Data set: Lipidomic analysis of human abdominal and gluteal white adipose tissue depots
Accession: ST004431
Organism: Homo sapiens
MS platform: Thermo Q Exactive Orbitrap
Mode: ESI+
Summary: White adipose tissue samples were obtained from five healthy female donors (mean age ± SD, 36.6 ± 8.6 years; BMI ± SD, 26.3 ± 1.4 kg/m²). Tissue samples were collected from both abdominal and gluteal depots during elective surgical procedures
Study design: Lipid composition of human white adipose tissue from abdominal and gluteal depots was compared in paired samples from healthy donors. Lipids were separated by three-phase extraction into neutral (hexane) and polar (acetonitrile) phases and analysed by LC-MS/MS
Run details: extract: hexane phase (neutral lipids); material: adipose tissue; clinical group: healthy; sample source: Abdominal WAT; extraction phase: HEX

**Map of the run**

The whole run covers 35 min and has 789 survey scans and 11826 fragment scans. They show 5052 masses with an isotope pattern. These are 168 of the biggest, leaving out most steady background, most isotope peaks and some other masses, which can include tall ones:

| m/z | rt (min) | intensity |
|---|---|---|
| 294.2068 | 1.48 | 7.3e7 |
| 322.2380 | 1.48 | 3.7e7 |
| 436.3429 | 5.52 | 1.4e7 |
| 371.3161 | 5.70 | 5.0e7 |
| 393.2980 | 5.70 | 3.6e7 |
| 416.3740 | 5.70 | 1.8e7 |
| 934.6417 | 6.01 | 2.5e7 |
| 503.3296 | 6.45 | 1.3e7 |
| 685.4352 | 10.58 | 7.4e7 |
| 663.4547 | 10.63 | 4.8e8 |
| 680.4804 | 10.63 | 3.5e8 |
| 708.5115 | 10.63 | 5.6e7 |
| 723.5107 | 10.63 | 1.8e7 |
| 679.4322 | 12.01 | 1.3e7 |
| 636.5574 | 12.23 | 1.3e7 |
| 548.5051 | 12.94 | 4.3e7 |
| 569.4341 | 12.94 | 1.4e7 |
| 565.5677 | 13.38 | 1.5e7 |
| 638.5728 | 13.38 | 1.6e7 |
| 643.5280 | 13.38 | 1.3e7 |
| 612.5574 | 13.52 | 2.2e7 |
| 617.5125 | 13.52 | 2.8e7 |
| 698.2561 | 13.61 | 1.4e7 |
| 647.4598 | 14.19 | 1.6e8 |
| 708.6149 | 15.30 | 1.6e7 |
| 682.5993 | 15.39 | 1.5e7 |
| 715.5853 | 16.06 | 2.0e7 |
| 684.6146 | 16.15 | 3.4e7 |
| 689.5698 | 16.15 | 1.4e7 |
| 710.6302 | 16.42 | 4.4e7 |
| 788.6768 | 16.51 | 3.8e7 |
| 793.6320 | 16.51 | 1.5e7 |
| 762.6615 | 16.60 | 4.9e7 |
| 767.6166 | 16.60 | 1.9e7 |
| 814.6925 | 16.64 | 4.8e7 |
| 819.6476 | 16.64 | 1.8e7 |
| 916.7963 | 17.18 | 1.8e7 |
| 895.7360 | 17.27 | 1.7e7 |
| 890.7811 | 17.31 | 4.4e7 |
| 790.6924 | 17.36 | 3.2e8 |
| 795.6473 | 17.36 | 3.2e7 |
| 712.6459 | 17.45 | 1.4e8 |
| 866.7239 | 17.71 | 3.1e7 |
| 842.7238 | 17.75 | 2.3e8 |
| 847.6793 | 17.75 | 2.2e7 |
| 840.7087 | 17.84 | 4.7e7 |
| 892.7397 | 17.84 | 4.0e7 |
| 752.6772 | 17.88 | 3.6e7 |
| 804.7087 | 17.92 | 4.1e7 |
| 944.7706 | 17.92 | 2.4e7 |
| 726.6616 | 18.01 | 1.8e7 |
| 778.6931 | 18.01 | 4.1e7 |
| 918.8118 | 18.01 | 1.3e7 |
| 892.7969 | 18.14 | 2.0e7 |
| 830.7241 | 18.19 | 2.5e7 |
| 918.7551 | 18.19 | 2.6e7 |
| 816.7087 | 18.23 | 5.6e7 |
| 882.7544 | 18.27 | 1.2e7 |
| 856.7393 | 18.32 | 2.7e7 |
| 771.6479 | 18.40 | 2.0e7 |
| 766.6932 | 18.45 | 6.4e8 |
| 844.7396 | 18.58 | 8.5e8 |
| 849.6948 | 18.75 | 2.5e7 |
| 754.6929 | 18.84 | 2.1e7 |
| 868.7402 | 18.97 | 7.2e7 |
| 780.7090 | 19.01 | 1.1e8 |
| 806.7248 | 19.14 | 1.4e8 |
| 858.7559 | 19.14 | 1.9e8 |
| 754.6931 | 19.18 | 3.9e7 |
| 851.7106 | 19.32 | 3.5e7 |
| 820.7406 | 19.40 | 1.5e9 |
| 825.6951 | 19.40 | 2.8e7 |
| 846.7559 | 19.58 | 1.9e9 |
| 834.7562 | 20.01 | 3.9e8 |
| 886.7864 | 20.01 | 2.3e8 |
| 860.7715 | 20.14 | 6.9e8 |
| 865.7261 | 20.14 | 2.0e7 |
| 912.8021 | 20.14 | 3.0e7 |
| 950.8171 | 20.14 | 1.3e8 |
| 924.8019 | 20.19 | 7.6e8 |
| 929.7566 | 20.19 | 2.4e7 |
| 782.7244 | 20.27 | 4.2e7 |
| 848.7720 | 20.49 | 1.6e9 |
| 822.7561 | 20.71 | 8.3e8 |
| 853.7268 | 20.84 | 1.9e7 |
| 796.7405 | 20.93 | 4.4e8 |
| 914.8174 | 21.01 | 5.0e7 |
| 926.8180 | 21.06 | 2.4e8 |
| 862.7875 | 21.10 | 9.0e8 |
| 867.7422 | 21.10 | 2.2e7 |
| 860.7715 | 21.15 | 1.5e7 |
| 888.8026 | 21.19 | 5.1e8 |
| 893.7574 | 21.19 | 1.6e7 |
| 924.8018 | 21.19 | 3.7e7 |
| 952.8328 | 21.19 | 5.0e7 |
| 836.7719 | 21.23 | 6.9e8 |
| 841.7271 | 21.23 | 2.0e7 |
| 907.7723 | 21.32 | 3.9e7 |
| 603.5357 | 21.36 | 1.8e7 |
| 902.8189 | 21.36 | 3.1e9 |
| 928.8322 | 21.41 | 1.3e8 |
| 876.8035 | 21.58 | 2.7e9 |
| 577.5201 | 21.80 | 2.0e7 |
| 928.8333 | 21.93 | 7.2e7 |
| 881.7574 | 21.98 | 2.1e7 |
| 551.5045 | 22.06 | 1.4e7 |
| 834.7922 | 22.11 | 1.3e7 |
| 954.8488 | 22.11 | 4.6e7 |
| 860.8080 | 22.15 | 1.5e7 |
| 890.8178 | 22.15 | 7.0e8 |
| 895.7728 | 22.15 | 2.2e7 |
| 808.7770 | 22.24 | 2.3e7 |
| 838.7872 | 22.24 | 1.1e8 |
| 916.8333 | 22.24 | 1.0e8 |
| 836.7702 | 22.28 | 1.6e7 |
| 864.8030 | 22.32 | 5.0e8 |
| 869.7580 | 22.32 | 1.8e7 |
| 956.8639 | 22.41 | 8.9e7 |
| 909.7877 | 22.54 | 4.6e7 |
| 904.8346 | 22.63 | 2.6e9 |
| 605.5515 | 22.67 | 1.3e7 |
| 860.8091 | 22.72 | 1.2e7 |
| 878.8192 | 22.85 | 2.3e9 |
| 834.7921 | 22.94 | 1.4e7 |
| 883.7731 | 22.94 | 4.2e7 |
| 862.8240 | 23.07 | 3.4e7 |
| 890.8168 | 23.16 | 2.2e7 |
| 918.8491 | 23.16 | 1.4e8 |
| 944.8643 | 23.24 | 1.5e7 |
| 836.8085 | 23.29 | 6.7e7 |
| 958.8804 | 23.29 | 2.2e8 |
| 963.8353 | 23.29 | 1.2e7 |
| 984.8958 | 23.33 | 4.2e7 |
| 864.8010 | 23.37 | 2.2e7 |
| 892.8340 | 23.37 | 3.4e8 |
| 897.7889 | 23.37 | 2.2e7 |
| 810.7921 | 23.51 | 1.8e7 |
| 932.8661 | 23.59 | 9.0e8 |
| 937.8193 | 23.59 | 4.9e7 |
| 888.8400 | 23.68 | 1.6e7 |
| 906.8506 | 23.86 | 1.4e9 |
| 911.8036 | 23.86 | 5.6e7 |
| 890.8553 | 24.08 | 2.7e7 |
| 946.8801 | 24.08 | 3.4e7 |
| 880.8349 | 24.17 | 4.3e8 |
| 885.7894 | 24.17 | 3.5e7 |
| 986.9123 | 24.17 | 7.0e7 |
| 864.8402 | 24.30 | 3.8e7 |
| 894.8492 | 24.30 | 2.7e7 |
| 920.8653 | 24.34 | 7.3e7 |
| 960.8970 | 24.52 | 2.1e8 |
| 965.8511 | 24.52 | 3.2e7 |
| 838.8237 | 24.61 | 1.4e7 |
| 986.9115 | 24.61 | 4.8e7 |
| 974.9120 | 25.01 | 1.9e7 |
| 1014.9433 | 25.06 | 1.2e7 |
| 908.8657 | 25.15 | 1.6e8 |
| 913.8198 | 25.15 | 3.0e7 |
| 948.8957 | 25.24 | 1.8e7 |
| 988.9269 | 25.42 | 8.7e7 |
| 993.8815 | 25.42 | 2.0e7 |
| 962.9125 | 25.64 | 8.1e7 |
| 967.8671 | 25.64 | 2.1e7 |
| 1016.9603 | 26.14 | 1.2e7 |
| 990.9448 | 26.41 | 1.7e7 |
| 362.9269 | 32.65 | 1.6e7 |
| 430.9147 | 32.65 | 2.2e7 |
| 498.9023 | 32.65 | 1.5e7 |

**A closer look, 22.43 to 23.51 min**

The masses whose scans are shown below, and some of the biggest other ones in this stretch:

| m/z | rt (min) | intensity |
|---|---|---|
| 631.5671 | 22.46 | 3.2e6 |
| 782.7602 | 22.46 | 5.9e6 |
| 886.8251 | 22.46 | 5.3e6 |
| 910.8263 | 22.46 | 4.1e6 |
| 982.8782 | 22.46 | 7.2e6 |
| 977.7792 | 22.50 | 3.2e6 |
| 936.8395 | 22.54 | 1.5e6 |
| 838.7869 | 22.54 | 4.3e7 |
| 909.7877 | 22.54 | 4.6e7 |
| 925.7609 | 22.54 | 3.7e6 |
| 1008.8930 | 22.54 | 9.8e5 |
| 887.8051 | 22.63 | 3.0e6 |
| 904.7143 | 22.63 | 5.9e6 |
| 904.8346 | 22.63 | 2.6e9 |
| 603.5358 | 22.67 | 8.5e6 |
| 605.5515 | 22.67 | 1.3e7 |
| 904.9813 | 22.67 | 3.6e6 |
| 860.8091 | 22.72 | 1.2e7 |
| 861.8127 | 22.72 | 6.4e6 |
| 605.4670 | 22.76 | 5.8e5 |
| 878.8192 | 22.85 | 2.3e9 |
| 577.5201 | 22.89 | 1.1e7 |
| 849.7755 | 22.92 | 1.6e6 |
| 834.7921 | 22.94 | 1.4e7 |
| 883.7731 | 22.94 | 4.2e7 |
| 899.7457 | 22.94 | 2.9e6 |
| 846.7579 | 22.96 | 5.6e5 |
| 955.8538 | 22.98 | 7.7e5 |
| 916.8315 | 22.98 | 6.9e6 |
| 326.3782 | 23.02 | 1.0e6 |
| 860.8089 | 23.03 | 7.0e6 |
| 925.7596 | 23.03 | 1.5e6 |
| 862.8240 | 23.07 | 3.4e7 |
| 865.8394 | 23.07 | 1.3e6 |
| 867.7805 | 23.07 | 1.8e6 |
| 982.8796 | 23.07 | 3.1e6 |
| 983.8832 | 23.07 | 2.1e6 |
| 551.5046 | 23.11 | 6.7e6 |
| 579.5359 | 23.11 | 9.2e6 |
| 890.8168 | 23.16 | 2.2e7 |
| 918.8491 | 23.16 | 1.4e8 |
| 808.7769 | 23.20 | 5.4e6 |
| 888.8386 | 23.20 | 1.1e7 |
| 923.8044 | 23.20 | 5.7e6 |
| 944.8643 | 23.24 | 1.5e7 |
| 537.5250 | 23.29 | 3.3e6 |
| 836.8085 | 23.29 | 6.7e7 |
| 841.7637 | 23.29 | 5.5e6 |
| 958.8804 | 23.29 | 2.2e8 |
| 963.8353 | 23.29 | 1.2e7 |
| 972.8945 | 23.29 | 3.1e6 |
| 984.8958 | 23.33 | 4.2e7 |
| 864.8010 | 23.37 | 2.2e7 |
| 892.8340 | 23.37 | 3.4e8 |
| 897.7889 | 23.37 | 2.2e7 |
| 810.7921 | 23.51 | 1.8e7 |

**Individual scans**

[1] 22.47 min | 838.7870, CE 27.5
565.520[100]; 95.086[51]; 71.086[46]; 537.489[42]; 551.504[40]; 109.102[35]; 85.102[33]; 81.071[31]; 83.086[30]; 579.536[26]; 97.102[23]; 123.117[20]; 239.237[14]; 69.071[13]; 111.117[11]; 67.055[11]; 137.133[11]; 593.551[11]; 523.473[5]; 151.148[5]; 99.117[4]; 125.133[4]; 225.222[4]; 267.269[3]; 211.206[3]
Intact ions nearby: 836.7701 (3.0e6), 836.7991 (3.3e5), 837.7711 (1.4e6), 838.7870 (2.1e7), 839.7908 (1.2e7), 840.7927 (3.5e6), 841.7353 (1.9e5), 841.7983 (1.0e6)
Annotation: [M+NH4]+ of TG 49:0, C52H100O6 (rule-based lipid annotation).
Peak formulas, by exact mass:
  67.055 = C5H7+
  69.071 = C5H9+
  71.086 = C5H11+
  81.071 = C6H9+
  83.086 = C6H11+
  85.102 = C6H13+
  95.086 = C7H11+
  97.102 = C7H13+
  99.117 = C7H15+
  109.102 = C8H13+
  111.117 = C8H15+
  125.133 = C9H17+
  151.148 = C11H19+
  225.222 = C15H29O+
  239.237 = C16H31O+
  523.473 = C33H63O4+
  537.489 = C34H65O4+
  551.504 = C35H67O4+
  565.520 = C36H69O4+
  579.536 = C37H71O4+
  593.551 = C38H73O4+

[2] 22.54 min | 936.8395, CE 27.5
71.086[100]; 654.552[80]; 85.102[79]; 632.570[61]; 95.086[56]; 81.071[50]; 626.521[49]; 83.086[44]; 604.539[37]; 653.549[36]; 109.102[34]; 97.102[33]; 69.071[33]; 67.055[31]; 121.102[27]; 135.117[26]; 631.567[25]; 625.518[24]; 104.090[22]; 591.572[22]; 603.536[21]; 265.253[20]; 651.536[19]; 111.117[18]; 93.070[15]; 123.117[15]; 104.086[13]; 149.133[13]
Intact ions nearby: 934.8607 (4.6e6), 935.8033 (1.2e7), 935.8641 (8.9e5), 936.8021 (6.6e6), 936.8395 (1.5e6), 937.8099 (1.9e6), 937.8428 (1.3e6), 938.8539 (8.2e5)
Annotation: Ion formula C61H110NO5+; adduct and structure open. This ion alone may not settle the call.
Peak formulas, by exact mass:
  67.055 = C5H7+
  69.071 = C5H9+
  71.086 = C5H11+
  81.071 = C6H9+
  83.086 = C6H11+
  85.102 = C6H13+
  93.070 = C7H9+
  95.086 = C7H11+
  97.102 = C7H13+
  109.102 = C8H13+
  111.117 = C8H15+
  591.572 = C39H75O3+
  603.536 = C39H71O4+
  631.567 = C41H75O4+
  651.536 = C43H71O4+

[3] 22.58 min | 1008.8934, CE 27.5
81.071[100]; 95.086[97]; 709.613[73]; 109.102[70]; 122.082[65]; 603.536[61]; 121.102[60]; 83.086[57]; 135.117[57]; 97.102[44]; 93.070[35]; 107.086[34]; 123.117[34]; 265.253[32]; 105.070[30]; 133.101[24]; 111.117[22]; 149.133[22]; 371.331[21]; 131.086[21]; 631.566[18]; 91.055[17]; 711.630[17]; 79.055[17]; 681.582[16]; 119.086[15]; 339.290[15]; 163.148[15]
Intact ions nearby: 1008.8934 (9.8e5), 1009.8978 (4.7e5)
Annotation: Ion formula C65H118NO6+; adduct and structure open.
Peak formulas, by exact mass:
  79.055 = C6H7+
  81.071 = C6H9+
  83.086 = C6H11+
  91.055 = C7H7+
  93.070 = C7H9+
  95.086 = C7H11+
  97.102 = C7H13+
  105.070 = C8H9+
  107.086 = C8H11+
  109.102 = C8H13+
  111.117 = C8H15+
  119.086 = C9H11+
  131.086 = C10H11+
  133.101 = C10H13+
  163.148 = C12H19+
  265.253 = C18H33O+
  339.290 = C21H39O3+
  603.536 = C39H71O4+
  711.630 = C47H83O4+

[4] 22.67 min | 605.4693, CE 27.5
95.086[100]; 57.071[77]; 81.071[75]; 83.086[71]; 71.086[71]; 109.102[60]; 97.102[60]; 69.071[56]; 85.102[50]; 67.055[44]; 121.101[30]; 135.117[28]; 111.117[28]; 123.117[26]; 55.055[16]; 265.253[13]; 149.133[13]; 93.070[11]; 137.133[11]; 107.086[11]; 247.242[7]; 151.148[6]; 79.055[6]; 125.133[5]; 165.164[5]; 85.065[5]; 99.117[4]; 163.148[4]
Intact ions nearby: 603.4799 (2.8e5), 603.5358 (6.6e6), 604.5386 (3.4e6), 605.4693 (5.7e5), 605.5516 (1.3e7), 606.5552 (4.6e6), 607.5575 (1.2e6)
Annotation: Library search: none. Ranked ion formulas (unconfirmed): C39H61N2O3+ 0.46. By mass alone: 125.133 C9H17+, 111.117 C8H15+, 109.102 C8H13+, 107.086 C8H11+, 97.102 C7H13+, 95.086 C7H11+, 93.070 C7H9+, 85.102 C6H13+, 83.086 C6H11+, 81.071 C6H9+, 79.055 C6H7+, 71.086 C5H11+, 69.071 C5H9+, 67.055 C5H7+, 57.071 C4H9+, 55.055 C4H7+. The spectrum may be mixed.

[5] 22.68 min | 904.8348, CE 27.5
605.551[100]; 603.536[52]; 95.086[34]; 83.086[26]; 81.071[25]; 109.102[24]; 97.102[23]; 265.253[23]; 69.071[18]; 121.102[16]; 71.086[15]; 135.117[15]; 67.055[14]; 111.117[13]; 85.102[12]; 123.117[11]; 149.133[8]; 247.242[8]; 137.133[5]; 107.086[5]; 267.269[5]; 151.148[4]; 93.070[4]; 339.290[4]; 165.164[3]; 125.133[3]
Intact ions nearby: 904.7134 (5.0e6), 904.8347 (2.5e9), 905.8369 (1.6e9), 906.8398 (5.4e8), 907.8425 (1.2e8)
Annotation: Level 3: TG 54:2 | C57H106O6 | [M+NH4]+.
Peak formulas, by exact mass:
  67.055 = C5H7+
  69.071 = C5H9+
  71.086 = C5H11+
  81.071 = C6H9+
  83.086 = C6H11+
  85.102 = C6H13+
  93.070 = C7H9+
  95.086 = C7H11+
  97.102 = C7H13+
  107.086 = C8H11+
  109.102 = C8H13+
  111.117 = C8H15+
  151.148 = C11H19+
  247.242 = C18H31+
  267.269 = C18H35O+
  603.536 = C39H71O4+
  605.551 = C39H73O4+

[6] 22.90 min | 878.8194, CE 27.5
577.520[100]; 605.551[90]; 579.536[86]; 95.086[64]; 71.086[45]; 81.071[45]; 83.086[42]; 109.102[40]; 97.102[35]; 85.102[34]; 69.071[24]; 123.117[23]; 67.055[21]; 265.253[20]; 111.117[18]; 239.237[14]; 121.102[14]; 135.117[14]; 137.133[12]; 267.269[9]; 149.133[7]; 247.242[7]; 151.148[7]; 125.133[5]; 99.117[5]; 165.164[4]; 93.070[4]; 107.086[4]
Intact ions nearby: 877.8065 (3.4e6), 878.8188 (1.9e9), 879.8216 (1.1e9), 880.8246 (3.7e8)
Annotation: Lipid: TG 52:1 (C55H104O6, [M+NH4]+).
Peak formulas, by exact mass:
  67.055 = C5H7+
  69.071 = C5H9+
  71.086 = C5H11+
  81.071 = C6H9+
  83.086 = C6H11+
  85.102 = C6H13+
  95.086 = C7H11+
  97.102 = C7H13+
  99.117 = C7H15+
  109.102 = C8H13+
  111.117 = C8H15+
  125.133 = C9H17+
  151.148 = C11H19+
  165.164 = C12H21+
  239.237 = C16H31O+
  247.242 = C18H31+
  265.253 = C18H33O+
  577.520 = C37H69O4+
  579.536 = C37H71O4+
  605.551 = C39H73O4+

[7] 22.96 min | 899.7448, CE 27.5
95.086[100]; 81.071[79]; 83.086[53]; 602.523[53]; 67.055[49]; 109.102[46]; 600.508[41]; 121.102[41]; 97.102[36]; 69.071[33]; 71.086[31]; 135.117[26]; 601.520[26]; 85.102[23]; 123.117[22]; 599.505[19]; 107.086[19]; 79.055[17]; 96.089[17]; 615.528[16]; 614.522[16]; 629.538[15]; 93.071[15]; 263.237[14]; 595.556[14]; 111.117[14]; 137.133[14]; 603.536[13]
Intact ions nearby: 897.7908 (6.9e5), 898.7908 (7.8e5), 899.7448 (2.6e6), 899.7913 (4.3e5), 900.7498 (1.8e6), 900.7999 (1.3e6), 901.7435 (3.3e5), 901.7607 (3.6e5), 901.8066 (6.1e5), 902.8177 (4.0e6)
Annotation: Appears at about the same time as scan 6, and the two masses fit one molecule, C55H104O6, as [M+NH4]+ there and [M+K]+ here. That would make the ion C55H104KO6+.
Peak formulas, by exact mass:
  67.055 = C5H7+
  69.071 = C5H9+
  71.086 = C5H11+
  79.055 = C6H7+
  81.071 = C6H9+
  83.086 = C6H11+
  85.102 = C6H13+
  93.071 = C7H9+
  95.086 = C7H11+
  97.102 = C7H13+
  107.086 = C8H11+
  109.102 = C8H13+
  111.117 = C8H15+
  601.520 = C39H69O4+
  603.536 = C39H71O4+

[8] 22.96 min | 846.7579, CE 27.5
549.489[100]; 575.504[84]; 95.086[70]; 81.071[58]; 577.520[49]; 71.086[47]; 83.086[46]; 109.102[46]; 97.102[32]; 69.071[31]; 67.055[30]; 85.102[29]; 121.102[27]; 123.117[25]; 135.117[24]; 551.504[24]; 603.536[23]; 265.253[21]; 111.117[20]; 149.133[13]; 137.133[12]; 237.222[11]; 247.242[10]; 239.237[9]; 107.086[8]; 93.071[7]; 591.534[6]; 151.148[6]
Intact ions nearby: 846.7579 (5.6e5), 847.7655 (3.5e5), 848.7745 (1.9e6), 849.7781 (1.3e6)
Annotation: Best ion formula, uncertain: C53H100NO6+.
Peak formulas, by exact mass:
  67.055 = C5H7+
  69.071 = C5H9+
  71.086 = C5H11+
  81.071 = C6H9+
  83.086 = C6H11+
  85.102 = C6H13+
  93.071 = C7H9+
  95.086 = C7H11+
  97.102 = C7H13+
  107.086 = C8H11+
  109.102 = C8H13+
  111.117 = C8H15+
  151.148 = C11H19+
  237.222 = C16H29O+
  239.237 = C16H31O+
  247.242 = C18H31+
  265.253 = C18H33O+
  549.489 = C35H65O4+
  575.504 = C37H67O4+
  577.520 = C37H69O4+
  603.536 = C39H71O4+

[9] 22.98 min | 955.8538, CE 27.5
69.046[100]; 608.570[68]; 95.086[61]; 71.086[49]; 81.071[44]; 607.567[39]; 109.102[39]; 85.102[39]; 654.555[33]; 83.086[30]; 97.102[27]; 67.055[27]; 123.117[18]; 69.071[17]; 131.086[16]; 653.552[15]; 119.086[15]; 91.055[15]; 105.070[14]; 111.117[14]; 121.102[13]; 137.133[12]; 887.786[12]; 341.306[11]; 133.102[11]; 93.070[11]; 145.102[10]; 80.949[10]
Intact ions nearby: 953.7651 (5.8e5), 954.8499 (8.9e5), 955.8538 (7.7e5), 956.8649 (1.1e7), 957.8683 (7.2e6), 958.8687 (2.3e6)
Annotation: Ion formula C61H112NO6+; adduct and structure open. The selected precursor is its M+1 isotope peak.

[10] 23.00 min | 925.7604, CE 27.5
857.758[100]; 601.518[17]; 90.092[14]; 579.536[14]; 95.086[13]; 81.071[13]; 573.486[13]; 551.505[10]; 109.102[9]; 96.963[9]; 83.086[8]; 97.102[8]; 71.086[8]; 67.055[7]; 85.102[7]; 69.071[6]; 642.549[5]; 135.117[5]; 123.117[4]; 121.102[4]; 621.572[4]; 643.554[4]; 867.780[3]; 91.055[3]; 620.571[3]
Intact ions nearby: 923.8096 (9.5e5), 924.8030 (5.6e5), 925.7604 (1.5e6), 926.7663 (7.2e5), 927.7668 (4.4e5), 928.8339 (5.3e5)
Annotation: Ion formula C57H106KO6+; adduct and structure open. This ion alone may not settle the call.

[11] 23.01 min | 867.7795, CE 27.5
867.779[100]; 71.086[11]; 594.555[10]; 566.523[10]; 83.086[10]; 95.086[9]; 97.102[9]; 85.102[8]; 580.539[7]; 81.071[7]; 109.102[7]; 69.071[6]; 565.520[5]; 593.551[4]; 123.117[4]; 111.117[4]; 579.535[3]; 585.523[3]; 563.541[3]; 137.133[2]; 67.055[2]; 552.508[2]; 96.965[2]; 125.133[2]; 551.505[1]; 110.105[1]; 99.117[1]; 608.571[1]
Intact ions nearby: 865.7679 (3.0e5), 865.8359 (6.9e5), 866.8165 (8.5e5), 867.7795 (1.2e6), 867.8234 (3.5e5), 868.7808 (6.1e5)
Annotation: Best ion formula, uncertain: C55H104NaO5+.
Peak formulas, by exact mass:
  67.055 = C5H7+
  69.071 = C5H9+
  71.086 = C5H11+
  81.071 = C6H9+
  83.086 = C6H11+
  85.102 = C6H13+
  95.086 = C7H11+
  97.102 = C7H13+
  99.117 = C7H15+
  109.102 = C8H13+
  111.117 = C8H15+
  125.133 = C9H17+
  579.535 = C35H72NaO4+
  585.523 = C37H70NaO3+
  593.551 = C36H74NaO4+
  867.779 = precursor

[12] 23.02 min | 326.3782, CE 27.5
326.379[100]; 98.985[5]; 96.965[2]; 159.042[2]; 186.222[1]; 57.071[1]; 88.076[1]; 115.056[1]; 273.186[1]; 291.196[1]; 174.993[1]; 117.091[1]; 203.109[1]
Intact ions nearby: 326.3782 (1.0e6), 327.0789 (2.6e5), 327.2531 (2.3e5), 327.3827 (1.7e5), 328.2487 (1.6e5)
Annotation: Best ion formula, uncertain: C22H48N+.

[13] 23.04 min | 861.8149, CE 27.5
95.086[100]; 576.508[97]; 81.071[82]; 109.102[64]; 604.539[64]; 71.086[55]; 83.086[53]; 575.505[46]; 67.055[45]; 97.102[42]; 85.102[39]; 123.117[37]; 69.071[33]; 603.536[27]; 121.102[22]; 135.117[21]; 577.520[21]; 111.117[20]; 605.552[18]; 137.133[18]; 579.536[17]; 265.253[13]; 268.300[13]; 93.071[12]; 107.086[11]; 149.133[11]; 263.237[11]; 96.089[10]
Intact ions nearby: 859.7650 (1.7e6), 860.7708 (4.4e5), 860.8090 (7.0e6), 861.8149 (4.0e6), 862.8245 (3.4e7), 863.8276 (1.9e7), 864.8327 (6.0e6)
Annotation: Best ion formula, uncertain: C55H106NO5+. The selected precursor is its M+1 isotope peak.

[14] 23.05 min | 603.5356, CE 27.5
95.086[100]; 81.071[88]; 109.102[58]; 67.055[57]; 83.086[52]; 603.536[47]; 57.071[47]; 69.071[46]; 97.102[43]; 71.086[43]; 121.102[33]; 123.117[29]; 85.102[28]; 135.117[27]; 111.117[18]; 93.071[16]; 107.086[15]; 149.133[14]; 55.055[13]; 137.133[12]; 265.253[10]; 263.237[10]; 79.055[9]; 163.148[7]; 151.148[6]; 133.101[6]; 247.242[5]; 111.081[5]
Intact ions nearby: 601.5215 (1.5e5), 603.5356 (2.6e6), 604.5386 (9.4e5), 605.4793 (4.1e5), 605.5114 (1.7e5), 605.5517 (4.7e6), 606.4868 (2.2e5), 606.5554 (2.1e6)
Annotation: This mass peaks at the same time as that of scan 5, whose fragments include this mass, so it may be a piece broken off in the ion source. Without that clue: Best ion formula, uncertain: C39H71O4+.
Peak formulas, by exact mass:
  55.055 = C4H7+
  57.071 = C4H9+
  67.055 = C5H7+
  69.071 = C5H9+
  71.086 = C5H11+
  79.055 = C6H7+
  81.071 = C6H9+
  83.086 = C6H11+
  85.102 = C6H13+
  93.071 = C7H9+
  95.086 = C7H11+
  97.102 = C7H13+
  107.086 = C8H11+
  109.102 = C8H13+
  111.081 = C7H11O+
  111.117 = C8H15+
  133.101 = C10H13+
  151.148 = C11H19+
  163.148 = C12H19+
  247.242 = C18H31+
  263.237 = C18H31O+
  265.253 = C18H33O+
  603.536 = precursor

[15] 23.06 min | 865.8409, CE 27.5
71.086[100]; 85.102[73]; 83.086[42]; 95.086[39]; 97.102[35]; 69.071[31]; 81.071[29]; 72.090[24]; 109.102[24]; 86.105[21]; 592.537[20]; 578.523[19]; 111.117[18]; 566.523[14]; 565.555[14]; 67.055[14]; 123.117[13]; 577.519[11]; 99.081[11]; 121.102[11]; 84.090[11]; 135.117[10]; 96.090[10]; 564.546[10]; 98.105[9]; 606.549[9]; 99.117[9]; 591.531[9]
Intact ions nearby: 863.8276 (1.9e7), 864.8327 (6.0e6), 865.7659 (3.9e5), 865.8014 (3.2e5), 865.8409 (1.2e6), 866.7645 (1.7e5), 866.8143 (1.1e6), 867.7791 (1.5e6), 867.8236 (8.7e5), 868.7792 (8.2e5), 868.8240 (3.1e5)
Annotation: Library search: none. Formula: undetermined. By mass alone: 111.117 C8H15+, 109.102 C8H13+, 99.117 C7H15+, 99.081 C6H11O+, 97.102 C7H13+, 95.086 C7H11+, 85.102 C6H13+, 83.086 C6H11+, 81.071 C6H9+, 71.086 C5H11+, 69.071 C5H9+, 67.055 C5H7+.

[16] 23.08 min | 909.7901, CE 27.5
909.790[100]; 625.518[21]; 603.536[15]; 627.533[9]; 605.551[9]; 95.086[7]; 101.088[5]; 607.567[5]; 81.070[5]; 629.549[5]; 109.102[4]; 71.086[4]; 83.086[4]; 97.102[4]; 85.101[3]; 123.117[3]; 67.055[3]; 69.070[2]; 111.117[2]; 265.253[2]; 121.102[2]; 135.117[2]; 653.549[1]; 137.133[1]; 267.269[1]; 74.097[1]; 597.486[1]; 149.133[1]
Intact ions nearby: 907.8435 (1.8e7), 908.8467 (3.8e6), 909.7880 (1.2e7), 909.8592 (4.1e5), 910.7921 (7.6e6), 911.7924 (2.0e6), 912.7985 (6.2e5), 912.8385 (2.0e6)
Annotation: This mass peaks at the same time as that of scan 5, and together they fit one molecule, C57H106O6, as [M+NH4]+ there and [M+Na]+ here. The ion is then C57H106NaO6+.
Peak formulas, by exact mass:
  67.055 = C5H7+
  69.070 = C5H9+
  71.086 = C5H11+
  81.070 = C6H9+
  83.086 = C6H11+
  85.101 = C6H13+
  95.086 = C7H11+
  97.102 = C7H13+
  109.102 = C8H13+
  111.117 = C8H15+
  265.253 = C18H33O+
  267.269 = C18H35O+
  597.486 = C37H66NaO4+
  625.518 = C39H70NaO4+
  627.533 = C39H72NaO4+
  629.549 = C39H74NaO4+
  653.549 = C41H74NaO4+
  909.790 = precursor

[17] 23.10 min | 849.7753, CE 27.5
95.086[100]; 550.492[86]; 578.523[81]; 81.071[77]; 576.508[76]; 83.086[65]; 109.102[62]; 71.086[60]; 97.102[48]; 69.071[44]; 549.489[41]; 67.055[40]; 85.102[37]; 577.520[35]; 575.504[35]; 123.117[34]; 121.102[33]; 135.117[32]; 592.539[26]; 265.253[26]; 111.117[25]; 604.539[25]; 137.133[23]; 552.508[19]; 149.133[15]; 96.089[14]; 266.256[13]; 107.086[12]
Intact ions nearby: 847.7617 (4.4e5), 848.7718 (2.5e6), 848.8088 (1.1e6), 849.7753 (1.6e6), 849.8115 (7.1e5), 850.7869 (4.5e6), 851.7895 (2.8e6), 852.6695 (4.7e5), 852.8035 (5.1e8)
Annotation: Best ion formula, uncertain: C53H102NO6+.

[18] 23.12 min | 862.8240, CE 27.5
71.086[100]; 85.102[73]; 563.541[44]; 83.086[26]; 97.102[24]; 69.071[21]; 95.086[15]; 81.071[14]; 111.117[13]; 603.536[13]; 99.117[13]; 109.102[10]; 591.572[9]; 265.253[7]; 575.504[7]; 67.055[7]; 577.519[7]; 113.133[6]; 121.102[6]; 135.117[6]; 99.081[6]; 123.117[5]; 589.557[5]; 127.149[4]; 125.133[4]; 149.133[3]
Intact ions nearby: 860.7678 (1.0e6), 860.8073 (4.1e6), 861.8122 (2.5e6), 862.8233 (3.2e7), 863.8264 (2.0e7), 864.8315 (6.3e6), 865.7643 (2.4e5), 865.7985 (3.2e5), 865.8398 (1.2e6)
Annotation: Best ion formula, uncertain: C55H108NO5+.
Peak formulas, by exact mass:
  67.055 = C5H7+
  69.071 = C5H9+
  71.086 = C5H11+
  81.071 = C6H9+
  83.086 = C6H11+
  85.102 = C6H13+
  95.086 = C7H11+
  97.102 = C7H13+
  99.081 = C6H11O+
  99.117 = C7H15+
  109.102 = C8H13+
  111.117 = C8H15+
  113.133 = C8H17+
  127.149 = C9H19+
  265.253 = C18H33O+
  563.541 = C37H71O3+
  589.557 = C39H73O3+
  591.572 = C39H75O3+

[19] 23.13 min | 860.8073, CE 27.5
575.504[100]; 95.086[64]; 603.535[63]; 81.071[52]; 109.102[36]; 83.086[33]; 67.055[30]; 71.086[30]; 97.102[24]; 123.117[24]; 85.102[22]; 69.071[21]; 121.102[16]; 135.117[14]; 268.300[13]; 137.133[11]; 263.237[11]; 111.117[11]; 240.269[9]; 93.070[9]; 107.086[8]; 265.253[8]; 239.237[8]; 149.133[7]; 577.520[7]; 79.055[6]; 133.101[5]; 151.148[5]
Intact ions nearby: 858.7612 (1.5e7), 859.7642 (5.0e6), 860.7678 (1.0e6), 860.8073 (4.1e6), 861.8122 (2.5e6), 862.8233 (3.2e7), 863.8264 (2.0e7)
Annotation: Ion C55H106NO5+, likely [M+NH4]+ of C55H102O5; structure open.
Peak formulas, by exact mass:
  67.055 = C5H7+
  69.071 = C5H9+
  71.086 = C5H11+
  79.055 = C6H7+
  81.071 = C6H9+
  83.086 = C6H11+
  85.102 = C6H13+
  93.070 = C7H9+
  95.086 = C7H11+
  97.102 = C7H13+
  107.086 = C8H11+
  109.102 = C8H13+
  111.117 = C8H15+
  133.101 = C10H13+
  151.148 = C11H19+
  240.269 = C16H34N+
  575.504 = C37H67O4+
  577.520 = C37H69O4+

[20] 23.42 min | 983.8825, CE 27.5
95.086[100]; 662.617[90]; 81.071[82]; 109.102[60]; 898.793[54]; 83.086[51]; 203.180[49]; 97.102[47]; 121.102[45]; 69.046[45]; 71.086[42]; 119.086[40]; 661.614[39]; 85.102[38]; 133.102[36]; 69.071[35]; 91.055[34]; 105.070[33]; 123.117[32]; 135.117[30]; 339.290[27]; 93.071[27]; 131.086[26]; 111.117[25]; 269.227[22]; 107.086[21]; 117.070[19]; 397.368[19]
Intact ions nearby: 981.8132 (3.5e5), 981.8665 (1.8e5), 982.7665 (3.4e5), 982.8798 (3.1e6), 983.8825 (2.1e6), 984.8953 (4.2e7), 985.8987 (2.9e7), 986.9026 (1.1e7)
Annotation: Ion formula C63H116NO6+; adduct and structure open. The selected precursor is its M+1 isotope peak.

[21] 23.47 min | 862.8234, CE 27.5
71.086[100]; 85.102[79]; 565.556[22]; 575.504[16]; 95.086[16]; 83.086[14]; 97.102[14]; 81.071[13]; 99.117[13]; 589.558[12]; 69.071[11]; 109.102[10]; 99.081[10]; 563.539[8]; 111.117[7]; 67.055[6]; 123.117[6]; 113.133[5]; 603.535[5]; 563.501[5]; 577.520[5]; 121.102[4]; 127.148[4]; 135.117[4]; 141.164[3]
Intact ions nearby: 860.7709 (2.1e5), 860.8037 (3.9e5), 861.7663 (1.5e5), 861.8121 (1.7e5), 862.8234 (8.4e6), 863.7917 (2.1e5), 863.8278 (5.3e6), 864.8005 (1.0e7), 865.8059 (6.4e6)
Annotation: Best ion formula, uncertain: C55H108NO5+.
Peak formulas, by exact mass:
  67.055 = C5H7+
  69.071 = C5H9+
  71.086 = C5H11+
  81.071 = C6H9+
  83.086 = C6H11+
  85.102 = C6H13+
  95.086 = C7H11+
  97.102 = C7H13+
  99.081 = C6H11O+
  99.117 = C7H15+
  109.102 = C8H13+
  111.117 = C8H15+
  113.133 = C8H17+
  127.148 = C9H19+
  565.556 = C37H73O3+
  577.520 = C37H69O4+
  589.558 = C39H73O3+

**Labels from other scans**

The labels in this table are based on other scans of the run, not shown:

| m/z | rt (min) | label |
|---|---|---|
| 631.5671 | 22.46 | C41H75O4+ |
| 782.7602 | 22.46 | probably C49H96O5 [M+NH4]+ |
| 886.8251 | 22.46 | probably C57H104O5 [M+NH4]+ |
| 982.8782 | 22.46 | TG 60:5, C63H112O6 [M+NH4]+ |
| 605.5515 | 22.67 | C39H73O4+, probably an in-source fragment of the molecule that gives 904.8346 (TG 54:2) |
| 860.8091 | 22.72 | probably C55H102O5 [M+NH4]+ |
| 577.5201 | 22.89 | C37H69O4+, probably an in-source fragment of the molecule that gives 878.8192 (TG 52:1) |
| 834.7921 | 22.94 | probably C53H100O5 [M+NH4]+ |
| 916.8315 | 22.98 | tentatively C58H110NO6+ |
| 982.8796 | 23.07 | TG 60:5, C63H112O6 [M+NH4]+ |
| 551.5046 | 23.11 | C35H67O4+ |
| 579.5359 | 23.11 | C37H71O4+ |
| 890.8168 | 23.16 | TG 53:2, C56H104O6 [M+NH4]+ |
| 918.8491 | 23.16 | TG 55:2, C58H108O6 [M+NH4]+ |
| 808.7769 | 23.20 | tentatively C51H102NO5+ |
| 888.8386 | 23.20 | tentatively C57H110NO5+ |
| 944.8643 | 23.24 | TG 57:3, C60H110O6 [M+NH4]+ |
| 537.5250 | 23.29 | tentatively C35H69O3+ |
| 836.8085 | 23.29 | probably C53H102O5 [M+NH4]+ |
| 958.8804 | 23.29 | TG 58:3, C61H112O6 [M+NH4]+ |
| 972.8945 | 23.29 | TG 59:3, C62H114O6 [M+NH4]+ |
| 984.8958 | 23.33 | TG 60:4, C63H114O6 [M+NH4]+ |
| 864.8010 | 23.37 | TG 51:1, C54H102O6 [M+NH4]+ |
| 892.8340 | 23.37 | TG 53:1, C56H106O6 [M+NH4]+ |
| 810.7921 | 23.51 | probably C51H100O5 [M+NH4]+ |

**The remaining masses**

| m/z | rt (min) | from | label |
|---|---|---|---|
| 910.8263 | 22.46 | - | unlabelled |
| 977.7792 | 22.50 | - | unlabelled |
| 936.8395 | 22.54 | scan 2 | probably C61H110NO5+ |
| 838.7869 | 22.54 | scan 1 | TG 49:0, C52H100O6 [M+NH4]+ |
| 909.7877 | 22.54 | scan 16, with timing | probably [M+Na]+ of the molecule that gives 904.8346 (TG 54:2) |
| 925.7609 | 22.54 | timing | probably [M+K]+ of the molecule that gives 904.8346 (TG 54:2) |
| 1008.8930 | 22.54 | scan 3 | C65H118NO6+ |
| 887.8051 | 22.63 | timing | probably [M+H]+ of the molecule that gives 904.8346 (TG 54:2) |
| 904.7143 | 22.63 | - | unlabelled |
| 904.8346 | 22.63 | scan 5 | TG 54:2, C57H106O6 [M+NH4]+ |
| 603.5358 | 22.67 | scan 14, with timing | C39H71O4+, probably an in-source fragment of the molecule that gives 904.8346 (TG 54:2) |
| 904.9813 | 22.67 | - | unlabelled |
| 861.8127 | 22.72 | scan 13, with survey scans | probably an isotope peak of 860.8091 |
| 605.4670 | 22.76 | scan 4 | unlabelled |
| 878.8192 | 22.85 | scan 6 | TG 52:1, C55H104O6 [M+NH4]+ |
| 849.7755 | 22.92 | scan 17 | perhaps an isotope peak of C53H102NO6+ |
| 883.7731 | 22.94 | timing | probably [M+Na]+ of the molecule that gives 878.8192 (TG 52:1) |
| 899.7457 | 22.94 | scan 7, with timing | probably [M+K]+ of the molecule that gives 878.8192 (TG 52:1) |
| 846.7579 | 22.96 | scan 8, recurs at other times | tentatively C53H100NO6+ (perhaps background, or a peak's tail) |
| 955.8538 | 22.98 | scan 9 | perhaps an isotope peak of C61H112NO6+ |
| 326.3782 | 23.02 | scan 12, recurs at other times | tentatively C22H48N+ (perhaps background, or a peak's tail) |
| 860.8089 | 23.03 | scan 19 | probably C55H102O5 [M+NH4]+ |
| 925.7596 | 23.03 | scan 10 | probably C57H106KO6+ |
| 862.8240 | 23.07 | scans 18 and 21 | tentatively C55H108NO5+ |
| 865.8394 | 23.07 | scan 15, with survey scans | probably an isotope peak of 862.8240 |
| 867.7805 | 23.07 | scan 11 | tentatively C55H104NaO5+ |
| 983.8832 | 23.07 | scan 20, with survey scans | probably an isotope peak of 982.8796 |
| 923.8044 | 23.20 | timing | probably [M+Na]+ of the molecule that gives 918.8491 (TG 55:2) |
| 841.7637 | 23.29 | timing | probably [M+Na]+ of the molecule that gives 836.8085 (C53H102O5) |
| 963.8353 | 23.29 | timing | probably [M+Na]+ of the molecule that gives 958.8804 (TG 58:3) |
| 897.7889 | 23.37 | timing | probably [M+Na]+ of the molecule that gives 892.8340 (TG 53:1) |

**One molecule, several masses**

- At 22.63 min, 6 masses probably come from one molecule, TG 54:2 (C57H106O6): 904.8346 [M+NH4]+, 887.8051 [M+H]+, 909.7877 [M+Na]+, 925.7609 [M+K]+, 603.5358 fragment and 605.5515 fragment.
- At 22.85 min, 4 masses probably come from one molecule, TG 52:1 (C55H104O6): 878.8192 [M+NH4]+, 883.7731 [M+Na]+, 899.7457 [M+K]+ and 577.5201 fragment.
- At 23.16 min, 2 masses probably come from one molecule, TG 55:2 (C58H108O6): 918.8491 [M+NH4]+ and 923.8044 [M+Na]+.
- At 23.29 min, 2 masses probably come from one molecule, TG 58:3 (C61H112O6): 958.8804 [M+NH4]+ and 963.8353 [M+Na]+.
- At 23.29 min, 2 masses probably come from one molecule, C53H102O5: 836.8085 [M+NH4]+ and 841.7637 [M+Na]+.
- At 23.37 min, 2 masses probably come from one molecule, TG 53:1 (C56H106O6): 892.8340 [M+NH4]+ and 897.7889 [M+Na]+.